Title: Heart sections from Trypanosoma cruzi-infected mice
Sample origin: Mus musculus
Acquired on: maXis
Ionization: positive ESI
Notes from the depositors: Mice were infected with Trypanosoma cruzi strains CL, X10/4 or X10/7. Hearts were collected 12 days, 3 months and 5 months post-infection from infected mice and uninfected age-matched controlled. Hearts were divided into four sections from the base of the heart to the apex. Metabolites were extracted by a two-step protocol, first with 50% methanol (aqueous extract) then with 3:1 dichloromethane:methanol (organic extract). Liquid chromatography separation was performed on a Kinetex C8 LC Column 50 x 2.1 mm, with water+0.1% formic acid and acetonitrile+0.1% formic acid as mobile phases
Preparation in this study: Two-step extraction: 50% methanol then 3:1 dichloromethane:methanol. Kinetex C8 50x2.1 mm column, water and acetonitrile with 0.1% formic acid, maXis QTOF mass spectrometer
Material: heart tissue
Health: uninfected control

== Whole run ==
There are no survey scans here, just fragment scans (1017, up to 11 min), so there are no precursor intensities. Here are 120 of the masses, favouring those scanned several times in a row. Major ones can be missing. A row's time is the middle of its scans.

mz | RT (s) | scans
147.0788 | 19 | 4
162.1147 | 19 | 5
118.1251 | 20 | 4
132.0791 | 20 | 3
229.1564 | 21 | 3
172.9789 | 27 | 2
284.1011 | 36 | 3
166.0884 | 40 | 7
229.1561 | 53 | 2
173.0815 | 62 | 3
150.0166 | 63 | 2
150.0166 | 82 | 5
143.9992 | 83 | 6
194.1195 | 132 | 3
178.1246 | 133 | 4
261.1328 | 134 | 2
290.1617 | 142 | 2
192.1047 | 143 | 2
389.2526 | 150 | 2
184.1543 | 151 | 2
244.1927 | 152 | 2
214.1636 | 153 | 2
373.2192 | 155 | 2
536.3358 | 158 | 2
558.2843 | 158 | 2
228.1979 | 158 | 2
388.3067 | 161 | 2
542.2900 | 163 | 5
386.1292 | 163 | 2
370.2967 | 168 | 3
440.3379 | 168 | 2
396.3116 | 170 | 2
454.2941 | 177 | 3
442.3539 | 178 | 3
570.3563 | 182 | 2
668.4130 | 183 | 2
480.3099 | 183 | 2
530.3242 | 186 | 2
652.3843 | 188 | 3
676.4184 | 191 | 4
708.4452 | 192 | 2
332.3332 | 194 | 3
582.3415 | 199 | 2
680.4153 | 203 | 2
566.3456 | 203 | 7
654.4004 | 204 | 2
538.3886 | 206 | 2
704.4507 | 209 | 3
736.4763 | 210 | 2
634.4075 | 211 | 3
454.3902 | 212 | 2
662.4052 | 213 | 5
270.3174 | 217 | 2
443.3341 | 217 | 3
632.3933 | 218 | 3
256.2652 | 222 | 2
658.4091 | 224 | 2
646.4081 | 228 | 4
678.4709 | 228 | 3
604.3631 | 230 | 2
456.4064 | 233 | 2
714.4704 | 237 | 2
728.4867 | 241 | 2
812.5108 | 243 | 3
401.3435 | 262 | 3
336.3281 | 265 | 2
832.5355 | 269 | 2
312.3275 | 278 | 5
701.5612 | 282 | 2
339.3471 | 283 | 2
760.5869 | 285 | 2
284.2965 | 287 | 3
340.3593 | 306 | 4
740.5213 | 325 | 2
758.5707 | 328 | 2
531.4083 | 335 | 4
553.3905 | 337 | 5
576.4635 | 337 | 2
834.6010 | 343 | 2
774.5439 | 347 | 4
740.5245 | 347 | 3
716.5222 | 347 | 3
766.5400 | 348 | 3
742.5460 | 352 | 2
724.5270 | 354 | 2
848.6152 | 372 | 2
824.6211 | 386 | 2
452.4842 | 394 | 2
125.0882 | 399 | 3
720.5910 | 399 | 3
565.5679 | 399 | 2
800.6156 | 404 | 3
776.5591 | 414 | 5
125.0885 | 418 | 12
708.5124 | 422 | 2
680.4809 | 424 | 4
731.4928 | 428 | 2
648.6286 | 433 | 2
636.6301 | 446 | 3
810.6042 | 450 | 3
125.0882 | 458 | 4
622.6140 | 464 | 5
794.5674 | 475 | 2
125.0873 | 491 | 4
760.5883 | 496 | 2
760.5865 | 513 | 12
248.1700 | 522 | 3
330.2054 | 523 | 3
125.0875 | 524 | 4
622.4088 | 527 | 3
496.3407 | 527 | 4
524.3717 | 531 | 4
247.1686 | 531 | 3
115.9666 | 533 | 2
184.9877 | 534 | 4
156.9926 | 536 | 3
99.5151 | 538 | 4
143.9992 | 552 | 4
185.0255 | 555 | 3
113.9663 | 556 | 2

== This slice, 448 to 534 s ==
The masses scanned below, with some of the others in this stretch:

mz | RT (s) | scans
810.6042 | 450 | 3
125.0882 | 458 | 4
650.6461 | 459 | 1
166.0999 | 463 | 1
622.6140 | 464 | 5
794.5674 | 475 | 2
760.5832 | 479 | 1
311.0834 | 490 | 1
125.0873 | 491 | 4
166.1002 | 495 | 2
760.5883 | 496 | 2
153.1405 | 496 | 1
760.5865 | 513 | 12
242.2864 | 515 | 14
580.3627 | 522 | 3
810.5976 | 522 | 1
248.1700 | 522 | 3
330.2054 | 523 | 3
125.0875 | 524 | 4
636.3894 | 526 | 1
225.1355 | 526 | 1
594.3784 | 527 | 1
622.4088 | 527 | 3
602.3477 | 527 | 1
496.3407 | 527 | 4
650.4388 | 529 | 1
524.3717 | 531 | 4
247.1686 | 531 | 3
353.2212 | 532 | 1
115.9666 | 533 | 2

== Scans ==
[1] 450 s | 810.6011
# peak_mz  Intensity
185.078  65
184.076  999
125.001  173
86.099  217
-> Composition C44H86NNaO8P+; not identified further. Estimated probability 0.94. Likely class: Glycerophospholipids. Another ion of the same compound would help confirm this.

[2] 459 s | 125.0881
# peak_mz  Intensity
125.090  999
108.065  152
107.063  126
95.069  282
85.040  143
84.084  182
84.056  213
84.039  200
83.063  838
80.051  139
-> No annotation.

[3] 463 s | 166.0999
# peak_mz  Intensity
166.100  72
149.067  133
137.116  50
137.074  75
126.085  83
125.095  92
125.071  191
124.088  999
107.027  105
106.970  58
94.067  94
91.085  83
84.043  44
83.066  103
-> Neutral losses: C2H2O to 124.088, C3H9N to 107.027.

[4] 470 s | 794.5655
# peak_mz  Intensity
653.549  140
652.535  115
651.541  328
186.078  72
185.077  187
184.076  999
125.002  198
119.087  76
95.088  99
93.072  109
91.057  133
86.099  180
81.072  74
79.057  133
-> Tentative composition C45H81NO8P+. Estimated probability 0.74. Likely class: Glycerophospholipids.

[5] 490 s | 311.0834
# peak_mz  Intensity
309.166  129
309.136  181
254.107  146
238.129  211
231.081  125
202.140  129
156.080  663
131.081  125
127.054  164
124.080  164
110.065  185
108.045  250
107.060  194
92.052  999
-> [M+H]+ of C12H14N4O4S; best candidate, uncertain: Sulfadimethoxine, COc1cc(NS(=O)(=O)c2ccc(N)cc2)nc(OC)n1. A better scan would help confirm this. Estimated probability 0.54.
Possible structures for C12H14N4O4S [M+H]+ (probability):
- Sulfadimethoxine, COc1cc(NS(=O)(=O)c2ccc(N)cc2)nc(OC)n1 0.54
- Sulfadoxine, COc1ncnc(NS(=O)(=O)c2ccc(N)cc2)c1OC 0.09
- sulphamoprine, COc1cc(OC)nc(NS(=O)(=O)c2ccc(N)cc2)n1 0.05
- other 0.32
Fragment ions:
- 92.052 C3H10NS+
- 107.060 C6H7N2+
- 108.045 C6H6NO+
- 127.054 C10H7+ (C2H8N4O4S lost)
- 131.081 C5H11N2O2+ (C7H4N2O2S lost)
- 156.080 C11H10N+ (CH5N3O4S lost)

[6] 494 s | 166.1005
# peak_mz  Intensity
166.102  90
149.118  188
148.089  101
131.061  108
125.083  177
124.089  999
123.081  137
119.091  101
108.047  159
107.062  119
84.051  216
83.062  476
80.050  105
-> Neutral losses: H2O to 148.089, C2H2O to 124.089.

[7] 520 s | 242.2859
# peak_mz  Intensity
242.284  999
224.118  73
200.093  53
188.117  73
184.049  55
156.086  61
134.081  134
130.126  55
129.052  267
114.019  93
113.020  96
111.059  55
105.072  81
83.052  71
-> Tentative composition C16H36N+. A better scan would help confirm this.

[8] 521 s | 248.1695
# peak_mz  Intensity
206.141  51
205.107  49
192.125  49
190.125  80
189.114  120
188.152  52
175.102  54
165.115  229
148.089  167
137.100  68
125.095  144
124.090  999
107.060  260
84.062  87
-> Tentative composition C12H19N6+. What was isolated is the M+1 isotope of that ion.

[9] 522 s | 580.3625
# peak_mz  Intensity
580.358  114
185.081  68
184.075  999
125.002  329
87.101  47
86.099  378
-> Likely formula C28H54NO9P ([M+H]+, ion C28H55NO9P+). Estimated probability 0.91. Likely class: Glycerophospholipids.

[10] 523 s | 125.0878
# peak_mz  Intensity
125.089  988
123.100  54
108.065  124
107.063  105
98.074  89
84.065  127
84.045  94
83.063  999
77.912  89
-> No annotation.

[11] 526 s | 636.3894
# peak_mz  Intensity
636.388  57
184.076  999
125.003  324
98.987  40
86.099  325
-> Tentative composition C31H59NO10P+.

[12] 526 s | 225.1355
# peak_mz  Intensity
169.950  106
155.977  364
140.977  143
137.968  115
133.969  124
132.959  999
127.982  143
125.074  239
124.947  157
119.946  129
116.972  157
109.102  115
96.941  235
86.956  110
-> Fragments with one fitting formula: 109.102 C8H13+.

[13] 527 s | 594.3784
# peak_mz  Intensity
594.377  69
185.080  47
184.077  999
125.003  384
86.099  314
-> Probably PC 21:1;O, C29H57NO9P, as [M]+. Estimated probability 0.82.

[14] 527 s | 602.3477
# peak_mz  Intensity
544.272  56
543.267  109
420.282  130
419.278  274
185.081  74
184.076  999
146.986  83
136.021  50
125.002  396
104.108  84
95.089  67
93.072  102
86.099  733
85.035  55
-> Probably PC 22:4;O, C30H52NO9P, as [M+H]+. Estimated probability 0.79.
Fragment ions:
- 104.108 C5H14NO+
- 419.278 C25H39O5+ (C5H14NO4P lost)
- 544.272 C26H43NO9P+ (C4H10 lost)

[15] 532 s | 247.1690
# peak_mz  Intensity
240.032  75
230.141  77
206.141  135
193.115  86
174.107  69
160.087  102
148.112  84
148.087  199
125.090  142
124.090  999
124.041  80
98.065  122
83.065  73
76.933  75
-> Tentative composition C16H23O2+. Estimated probability 0.85.

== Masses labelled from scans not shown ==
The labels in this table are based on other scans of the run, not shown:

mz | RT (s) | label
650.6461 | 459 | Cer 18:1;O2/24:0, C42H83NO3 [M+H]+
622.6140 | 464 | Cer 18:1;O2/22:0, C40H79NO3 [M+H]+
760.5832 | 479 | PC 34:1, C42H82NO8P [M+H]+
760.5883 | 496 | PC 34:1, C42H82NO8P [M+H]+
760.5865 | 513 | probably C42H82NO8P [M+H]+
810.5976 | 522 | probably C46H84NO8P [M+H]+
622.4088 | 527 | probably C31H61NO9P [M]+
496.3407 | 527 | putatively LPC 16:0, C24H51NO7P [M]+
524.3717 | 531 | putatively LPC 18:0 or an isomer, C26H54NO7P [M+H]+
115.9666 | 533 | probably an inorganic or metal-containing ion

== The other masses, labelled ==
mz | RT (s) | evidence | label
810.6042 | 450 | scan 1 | probably C44H86NNaO8P+
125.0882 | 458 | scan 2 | no label
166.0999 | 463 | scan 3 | no label
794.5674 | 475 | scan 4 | tentatively C45H81NO8P+
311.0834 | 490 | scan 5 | tentatively Sulfadimethoxine, C12H14N4O4S [M+H]+, often an added standard
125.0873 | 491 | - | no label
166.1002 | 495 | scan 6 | no label
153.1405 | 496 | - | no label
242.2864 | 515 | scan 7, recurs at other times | tentatively C16H36N+ (perhaps background, or a peak's tail)
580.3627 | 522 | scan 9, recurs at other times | probably C28H54NO9P [M+H]+ (perhaps background, or a peak's tail)
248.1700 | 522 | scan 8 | perhaps an isotope peak of C12H19N6+
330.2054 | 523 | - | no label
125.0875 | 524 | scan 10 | no label
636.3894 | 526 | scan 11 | tentatively C31H59NO10P+
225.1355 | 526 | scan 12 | no label
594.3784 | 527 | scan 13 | likely PC 21:1;O, C29H57NO9P [M]+
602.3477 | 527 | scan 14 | likely PC 22:4;O, C30H52NO9P [M+H]+
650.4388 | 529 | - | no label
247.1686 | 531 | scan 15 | tentatively C16H23O2+
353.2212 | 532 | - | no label